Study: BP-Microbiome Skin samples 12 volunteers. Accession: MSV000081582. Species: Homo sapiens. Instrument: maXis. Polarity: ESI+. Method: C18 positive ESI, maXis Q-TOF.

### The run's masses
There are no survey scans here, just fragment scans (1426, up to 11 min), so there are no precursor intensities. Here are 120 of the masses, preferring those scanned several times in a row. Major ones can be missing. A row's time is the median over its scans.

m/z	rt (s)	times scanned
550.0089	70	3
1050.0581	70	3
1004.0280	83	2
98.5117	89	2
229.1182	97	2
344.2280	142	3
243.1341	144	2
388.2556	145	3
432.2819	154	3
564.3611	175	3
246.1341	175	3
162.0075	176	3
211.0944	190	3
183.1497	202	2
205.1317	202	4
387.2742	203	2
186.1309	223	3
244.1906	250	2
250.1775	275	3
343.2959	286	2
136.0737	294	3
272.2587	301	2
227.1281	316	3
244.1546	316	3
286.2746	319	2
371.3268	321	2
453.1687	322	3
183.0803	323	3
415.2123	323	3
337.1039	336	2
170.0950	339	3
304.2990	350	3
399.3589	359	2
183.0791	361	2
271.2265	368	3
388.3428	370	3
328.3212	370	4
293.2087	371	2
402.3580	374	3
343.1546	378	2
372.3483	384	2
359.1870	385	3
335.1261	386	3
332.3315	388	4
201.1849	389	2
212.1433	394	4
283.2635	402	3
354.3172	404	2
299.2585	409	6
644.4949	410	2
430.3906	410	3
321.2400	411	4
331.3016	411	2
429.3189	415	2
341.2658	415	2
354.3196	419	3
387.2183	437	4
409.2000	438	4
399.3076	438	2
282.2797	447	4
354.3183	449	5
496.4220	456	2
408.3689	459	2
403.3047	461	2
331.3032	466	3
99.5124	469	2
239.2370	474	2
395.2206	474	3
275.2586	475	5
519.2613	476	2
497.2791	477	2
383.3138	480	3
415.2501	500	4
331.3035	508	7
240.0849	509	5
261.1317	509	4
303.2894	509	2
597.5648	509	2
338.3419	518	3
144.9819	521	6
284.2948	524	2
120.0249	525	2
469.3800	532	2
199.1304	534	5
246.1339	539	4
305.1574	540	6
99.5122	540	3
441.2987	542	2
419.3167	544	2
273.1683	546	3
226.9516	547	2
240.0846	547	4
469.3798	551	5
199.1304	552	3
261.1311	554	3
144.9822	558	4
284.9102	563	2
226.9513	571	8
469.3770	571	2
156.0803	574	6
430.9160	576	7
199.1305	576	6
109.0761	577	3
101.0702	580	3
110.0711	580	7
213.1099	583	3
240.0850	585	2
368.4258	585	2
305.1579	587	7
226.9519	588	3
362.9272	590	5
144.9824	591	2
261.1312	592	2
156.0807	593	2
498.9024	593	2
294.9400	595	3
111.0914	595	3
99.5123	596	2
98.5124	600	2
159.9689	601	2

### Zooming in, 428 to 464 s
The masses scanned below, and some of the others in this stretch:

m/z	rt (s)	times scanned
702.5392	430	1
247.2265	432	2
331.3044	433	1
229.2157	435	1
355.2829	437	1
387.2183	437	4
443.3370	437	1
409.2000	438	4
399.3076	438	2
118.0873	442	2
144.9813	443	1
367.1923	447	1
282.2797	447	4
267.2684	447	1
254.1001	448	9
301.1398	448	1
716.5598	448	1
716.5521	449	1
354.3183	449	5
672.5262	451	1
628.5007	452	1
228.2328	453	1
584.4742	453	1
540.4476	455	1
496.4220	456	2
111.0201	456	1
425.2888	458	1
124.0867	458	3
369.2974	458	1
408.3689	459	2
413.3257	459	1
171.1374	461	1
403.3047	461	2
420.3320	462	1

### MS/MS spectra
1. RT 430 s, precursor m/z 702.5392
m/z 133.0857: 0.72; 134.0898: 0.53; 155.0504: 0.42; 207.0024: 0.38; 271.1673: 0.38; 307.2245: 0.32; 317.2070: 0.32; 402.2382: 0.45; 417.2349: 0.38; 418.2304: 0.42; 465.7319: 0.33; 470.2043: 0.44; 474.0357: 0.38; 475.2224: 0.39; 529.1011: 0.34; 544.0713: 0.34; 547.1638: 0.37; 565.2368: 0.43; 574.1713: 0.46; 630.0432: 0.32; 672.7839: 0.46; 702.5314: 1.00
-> Ion formula probably C35H76NO12+. This scan alone may not settle the call. Much of the strong signal is not assigned to this ion.

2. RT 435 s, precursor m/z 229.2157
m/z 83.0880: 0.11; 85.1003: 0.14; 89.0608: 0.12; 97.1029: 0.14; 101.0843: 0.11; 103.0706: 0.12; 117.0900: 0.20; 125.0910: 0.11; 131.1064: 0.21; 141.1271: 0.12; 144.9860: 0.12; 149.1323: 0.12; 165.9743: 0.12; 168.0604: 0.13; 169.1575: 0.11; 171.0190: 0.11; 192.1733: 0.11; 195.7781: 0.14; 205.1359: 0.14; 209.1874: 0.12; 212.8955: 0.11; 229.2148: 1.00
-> Ion formula probably C14H29O2+.

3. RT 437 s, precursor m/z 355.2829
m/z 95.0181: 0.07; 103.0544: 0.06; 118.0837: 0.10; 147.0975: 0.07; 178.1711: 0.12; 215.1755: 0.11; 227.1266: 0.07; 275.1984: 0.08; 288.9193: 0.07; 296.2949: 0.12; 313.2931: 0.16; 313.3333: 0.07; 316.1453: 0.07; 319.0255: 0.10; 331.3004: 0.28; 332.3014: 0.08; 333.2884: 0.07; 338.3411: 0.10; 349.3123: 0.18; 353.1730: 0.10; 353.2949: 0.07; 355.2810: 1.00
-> Ion formula probably C21H39O4+. This scan alone may not settle the call.

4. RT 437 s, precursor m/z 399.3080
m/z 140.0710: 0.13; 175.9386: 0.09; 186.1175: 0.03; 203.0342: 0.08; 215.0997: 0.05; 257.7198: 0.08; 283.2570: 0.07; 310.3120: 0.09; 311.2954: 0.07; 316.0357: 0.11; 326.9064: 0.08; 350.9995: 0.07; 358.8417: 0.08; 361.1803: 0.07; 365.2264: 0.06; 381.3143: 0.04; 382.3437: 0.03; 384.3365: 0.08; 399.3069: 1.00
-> Ion formula probably C21H44NaO5+. Another ion of the same compound would help confirm this.

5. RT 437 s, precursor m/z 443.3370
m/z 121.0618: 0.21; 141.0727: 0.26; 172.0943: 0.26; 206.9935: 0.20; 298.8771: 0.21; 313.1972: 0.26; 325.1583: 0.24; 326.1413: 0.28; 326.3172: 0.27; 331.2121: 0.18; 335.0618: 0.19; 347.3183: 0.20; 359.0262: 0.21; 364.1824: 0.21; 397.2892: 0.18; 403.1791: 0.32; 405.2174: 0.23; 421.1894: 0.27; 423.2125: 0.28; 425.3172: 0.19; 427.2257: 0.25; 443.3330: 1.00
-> Ion formula probably C23H48NaO6+. Another ion of the same compound would help confirm this. Much of the strong signal is not assigned to this ion.

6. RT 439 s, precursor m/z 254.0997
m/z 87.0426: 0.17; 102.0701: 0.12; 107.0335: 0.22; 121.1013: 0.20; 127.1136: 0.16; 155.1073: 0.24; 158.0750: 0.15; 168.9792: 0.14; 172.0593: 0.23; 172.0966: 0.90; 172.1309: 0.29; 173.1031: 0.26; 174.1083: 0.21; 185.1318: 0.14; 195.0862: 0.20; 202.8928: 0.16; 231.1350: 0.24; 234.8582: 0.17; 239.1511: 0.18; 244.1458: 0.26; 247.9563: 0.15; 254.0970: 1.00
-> Peaks explained: 172.0966 C8H14NO3+, 155.1073 C9H15O2+, 107.0335 C3H7O4+. Ion formula probably C10H17NNaO5+.

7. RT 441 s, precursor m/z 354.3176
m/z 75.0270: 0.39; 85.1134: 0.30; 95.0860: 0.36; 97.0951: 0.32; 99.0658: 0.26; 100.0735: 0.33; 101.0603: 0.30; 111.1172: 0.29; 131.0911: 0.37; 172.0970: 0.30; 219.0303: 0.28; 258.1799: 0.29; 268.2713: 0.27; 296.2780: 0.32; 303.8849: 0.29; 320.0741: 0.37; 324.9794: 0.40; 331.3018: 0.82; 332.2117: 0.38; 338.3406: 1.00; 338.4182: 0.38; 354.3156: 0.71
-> Fragments with one fitting formula: 111.1172 C8H15+, 95.0860 C7H11+.

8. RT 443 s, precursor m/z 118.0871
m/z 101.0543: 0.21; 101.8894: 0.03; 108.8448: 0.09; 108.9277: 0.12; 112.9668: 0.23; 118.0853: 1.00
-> Ion formula probably C5H12NO2+. This scan alone may not settle the call.

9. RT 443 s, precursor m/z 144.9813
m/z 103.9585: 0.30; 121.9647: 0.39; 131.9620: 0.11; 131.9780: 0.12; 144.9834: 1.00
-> Ion formula probably C5H2N2NaS+.

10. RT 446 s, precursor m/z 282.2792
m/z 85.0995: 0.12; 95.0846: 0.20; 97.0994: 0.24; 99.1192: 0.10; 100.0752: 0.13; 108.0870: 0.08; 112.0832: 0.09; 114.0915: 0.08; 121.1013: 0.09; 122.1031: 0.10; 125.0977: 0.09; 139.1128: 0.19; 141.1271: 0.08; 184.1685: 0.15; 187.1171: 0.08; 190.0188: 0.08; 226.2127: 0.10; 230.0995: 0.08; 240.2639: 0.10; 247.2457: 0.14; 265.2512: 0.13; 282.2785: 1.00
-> Composition C18H36NO+; not identified further.

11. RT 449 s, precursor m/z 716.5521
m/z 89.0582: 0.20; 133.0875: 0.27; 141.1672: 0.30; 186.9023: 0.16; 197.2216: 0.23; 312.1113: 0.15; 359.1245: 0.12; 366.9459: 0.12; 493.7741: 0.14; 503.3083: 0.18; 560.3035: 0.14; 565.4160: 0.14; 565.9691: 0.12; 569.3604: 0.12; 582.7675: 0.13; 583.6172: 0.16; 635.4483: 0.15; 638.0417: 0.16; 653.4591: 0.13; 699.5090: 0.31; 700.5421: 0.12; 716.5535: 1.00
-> Ion formula probably C36H78NO12+. This scan alone may not settle the call.

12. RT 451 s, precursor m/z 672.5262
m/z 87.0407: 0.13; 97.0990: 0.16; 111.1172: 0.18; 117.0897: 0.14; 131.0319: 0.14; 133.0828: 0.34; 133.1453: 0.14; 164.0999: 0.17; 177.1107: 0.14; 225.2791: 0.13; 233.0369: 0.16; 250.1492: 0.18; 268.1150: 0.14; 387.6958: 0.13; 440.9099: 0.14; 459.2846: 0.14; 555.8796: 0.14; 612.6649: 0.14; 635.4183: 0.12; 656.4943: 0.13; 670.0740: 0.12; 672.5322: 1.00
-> Fragments with one fitting formula: 133.1453 C5H17N4+, 111.1172 C8H15+.

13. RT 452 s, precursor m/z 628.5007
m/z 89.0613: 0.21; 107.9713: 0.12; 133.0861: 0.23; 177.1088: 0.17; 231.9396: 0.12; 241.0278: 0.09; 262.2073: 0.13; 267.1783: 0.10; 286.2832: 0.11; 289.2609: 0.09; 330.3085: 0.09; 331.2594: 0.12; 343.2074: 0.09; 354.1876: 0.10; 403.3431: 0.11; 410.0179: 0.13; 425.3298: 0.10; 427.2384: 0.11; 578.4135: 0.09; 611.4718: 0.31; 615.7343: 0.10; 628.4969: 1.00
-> Ion formula probably C32H70NO10+. This scan alone may not settle the call.

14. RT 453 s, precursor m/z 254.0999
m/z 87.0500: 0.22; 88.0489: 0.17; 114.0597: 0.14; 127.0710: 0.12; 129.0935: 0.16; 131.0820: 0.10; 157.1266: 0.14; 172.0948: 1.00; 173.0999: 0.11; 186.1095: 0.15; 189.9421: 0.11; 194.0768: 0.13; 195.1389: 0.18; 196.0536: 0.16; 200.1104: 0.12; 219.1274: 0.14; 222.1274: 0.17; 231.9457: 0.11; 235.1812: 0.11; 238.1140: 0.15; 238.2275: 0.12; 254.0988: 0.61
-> Ion formula probably C10H17NNaO5+. This scan alone may not settle the call.

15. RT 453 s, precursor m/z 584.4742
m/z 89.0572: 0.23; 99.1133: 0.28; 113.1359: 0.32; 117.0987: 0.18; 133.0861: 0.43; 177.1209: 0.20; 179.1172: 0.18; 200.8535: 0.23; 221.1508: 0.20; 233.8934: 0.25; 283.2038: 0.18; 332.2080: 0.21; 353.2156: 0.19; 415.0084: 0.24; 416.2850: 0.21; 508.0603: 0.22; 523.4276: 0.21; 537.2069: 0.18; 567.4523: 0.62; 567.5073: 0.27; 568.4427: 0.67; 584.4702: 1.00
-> Ion formula probably C30H66NO9+. This scan alone may not settle the call.

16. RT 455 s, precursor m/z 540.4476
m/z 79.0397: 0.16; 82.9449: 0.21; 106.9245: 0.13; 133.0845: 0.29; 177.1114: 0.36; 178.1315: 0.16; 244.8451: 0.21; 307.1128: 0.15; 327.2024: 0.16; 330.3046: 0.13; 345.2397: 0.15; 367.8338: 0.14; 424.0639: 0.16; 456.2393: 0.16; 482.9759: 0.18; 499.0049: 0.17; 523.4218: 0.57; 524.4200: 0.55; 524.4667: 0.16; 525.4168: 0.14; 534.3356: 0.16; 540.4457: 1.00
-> Ion formula probably C28H62NO8+. This scan alone may not settle the call.

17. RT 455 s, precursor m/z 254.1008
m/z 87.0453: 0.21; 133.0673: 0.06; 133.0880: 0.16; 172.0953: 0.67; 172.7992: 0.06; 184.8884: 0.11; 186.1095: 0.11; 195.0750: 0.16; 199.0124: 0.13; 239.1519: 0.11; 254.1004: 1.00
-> Tentatively 2-[acetyl(2-acetyloxyethyl)amino]ethyl acetate, CC(=O)OCCN(CCOC(C)=O)C(C)=O (C10H17NO5, [M+Na]+). Confidence 0.60.
Possible structures for C10H17NO5 [M+Na]+ (probability):
- 2-[acetyl(2-acetyloxyethyl)amino]ethyl acetate, CC(=O)OCCN(CCOC(C)=O)C(C)=O 0.60
- none of these 0.40

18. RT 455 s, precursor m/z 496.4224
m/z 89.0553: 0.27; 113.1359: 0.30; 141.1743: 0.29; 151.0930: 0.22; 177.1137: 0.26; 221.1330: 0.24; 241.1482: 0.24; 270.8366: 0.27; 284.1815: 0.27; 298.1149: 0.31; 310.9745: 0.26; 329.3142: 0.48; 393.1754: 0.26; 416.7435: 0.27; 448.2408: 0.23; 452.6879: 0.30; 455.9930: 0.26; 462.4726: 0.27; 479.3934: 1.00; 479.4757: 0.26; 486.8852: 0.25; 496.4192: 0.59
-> Ion formula probably C26H58NO7+. This scan alone may not settle the call. Much of the strong signal is not assigned to this ion.

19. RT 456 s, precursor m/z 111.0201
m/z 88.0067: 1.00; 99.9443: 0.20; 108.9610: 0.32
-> Ion formula probably C2H8O3P+. This scan alone may not settle the call.

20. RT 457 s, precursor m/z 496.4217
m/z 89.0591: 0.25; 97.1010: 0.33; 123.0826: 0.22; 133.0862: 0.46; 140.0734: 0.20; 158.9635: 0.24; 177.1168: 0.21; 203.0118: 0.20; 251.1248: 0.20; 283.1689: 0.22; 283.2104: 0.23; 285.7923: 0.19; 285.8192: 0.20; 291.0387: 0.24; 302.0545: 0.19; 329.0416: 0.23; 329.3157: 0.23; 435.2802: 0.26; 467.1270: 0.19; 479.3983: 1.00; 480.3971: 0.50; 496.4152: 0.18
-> Ion formula probably C26H58NO7+. Much of the strong signal is not assigned to this ion.

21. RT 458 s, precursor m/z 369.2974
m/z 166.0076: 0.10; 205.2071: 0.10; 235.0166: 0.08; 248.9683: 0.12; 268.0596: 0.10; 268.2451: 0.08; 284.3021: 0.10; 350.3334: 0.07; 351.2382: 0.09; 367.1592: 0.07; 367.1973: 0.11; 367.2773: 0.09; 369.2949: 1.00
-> Composition C20H42NaO4+; not identified further. Another ion of the same compound would help confirm this.

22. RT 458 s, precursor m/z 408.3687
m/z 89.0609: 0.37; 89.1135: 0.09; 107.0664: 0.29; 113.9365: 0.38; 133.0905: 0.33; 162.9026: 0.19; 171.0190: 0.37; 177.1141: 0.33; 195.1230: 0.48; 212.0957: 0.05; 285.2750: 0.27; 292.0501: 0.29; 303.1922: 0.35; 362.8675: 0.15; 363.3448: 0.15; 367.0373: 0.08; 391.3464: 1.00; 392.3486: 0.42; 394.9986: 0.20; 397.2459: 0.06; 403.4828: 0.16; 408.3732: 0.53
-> Losses from the precursor: CH3NO to 363.3448. Fragments with one fitting formula: 89.0609 C4H9O2+.

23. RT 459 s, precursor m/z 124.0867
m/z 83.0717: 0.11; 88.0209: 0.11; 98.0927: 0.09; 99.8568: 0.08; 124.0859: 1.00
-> Ion formula probably C6H10N3+. This scan alone may not settle the call.

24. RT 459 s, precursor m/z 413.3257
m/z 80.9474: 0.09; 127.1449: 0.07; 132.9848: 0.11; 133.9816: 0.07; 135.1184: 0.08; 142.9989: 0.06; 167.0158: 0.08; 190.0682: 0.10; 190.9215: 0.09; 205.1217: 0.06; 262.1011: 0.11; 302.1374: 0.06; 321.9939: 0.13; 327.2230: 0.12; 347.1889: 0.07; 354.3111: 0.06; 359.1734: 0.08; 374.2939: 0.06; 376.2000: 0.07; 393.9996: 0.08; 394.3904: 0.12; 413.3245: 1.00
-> Ion formula probably C22H46NaO5+. Another ion of the same compound would help confirm this.

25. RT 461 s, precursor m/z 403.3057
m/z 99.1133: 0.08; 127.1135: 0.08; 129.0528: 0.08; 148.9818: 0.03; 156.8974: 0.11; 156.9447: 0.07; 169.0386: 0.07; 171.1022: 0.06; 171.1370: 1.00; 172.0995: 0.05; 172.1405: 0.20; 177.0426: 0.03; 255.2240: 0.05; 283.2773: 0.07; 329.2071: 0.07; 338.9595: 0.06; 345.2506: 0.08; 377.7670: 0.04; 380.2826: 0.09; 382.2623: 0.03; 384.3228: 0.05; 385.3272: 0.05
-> [M+H]+ of C22H42O6; a weak lead is Triethylene glycol bis(2-ethylhexanoate), CCCCC(CC)C(=O)OCCOCCOCCOC(=O)C(CC)CCCC or something close to it. Confidence 0.57.
Possible structures for C22H42O6 [M+H]+ (probability):
- Triethylene glycol bis(2-ethylhexanoate), CCCCC(CC)C(=O)OCCOCCOCCOC(=O)C(CC)CCCC 0.13
- none of these 0.87

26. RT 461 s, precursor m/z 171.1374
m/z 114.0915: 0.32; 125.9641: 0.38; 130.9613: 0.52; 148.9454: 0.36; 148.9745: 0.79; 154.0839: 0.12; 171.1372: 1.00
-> Ion formula probably C10H19O2+. May be an in-source fragment.

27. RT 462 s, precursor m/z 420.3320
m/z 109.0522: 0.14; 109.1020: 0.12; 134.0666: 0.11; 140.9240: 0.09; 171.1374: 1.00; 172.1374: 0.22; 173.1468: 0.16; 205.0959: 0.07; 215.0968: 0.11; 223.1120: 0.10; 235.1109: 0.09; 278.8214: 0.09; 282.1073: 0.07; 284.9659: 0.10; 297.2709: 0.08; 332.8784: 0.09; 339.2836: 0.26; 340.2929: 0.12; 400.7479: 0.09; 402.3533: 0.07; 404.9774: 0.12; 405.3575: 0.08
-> Tentatively Triethylene glycol bis(2-ethylhexanoate), CCCCC(CC)C(=O)OCCOCCOCCOC(=O)C(CC)CCCC (C22H42O6, [M+NH4]+). This scan alone may not settle the call. Confidence 0.53.
Possible structures for C22H42O6 [M+NH4]+ (probability):
- Triethylene glycol bis(2-ethylhexanoate), CCCCC(CC)C(=O)OCCOCCOCCOC(=O)C(CC)CCCC 0.53
- 2-[2-(2-octanoyloxyethoxy)ethoxy]ethyl octanoate, CCCCCCCC(=O)OCCOCCOCCOC(=O)CCCCCCC 0.10
- none of these 0.37

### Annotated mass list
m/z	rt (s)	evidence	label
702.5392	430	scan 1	tentatively C35H76NO12+ (the spectrum may be mixed)
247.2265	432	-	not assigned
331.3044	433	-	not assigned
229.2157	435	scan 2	tentatively C14H29O2+
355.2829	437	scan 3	tentatively C21H39O4+
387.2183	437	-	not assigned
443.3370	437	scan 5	tentatively C23H48NaO6+ (the spectrum may be mixed)
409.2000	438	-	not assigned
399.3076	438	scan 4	tentatively C21H44NaO5+
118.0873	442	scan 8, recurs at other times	tentatively C5H12NO2+ (perhaps background, or a peak's tail)
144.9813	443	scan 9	tentatively C5H2N2NaS+
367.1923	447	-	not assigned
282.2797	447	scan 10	probably C18H36NO+
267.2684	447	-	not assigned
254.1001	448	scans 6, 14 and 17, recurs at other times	tentatively 2-[acetyl(2-acetyloxyethyl)amino]ethyl acetate, C10H17NO5 [M+Na]+, usually a lab contaminant (perhaps background, or a peak's tail)
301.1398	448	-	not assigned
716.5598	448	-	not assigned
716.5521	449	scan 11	tentatively C36H78NO12+, in a PEG-type series, so probably a contaminant
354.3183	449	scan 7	not assigned
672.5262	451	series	probably a PEG-type polymer or detergent, in a series 44.026 Da apart in neutral mass
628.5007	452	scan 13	tentatively C32H70NO10+, in a PEG-type series, so probably a contaminant
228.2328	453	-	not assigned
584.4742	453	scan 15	tentatively C30H66NO9+, in a PEG-type series, so probably a contaminant
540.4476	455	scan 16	tentatively C28H62NO8+, in a PEG-type series, so probably a contaminant
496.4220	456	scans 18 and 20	tentatively C26H58NO7+ (the spectrum may be mixed), in a PEG-type series, so probably a contaminant
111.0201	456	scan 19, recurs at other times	tentatively C2H8O3P+ (perhaps background, or a peak's tail)
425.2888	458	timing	probably [M+Na]+ of the molecule that gives 403.3047 (tentatively Triethylene glycol bis(2-ethylhexanoate) or an isomer), usually a lab contaminant
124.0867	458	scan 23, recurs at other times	tentatively C6H10N3+ (perhaps background, or a peak's tail)
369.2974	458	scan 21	probably C20H42NaO4+
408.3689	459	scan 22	not assigned
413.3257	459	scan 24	tentatively C22H46NaO5+
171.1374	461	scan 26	tentatively C10H19O2+
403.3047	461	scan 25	tentatively Triethylene glycol bis(2-ethylhexanoate) or an isomer, C22H42O6 [M+H]+, usually a lab contaminant
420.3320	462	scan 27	tentatively Triethylene glycol bis(2-ethylhexanoate), C22H42O6 [M+NH4]+, usually a lab contaminant

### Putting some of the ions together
- At 461 s, 2 masses probably come from one molecule, tentatively Triethylene glycol bis(2-ethylhexanoate) or an isomer (C22H42O6), usually a lab contaminant: 403.3047 [M+H]+ and 425.2888 [M+Na]+.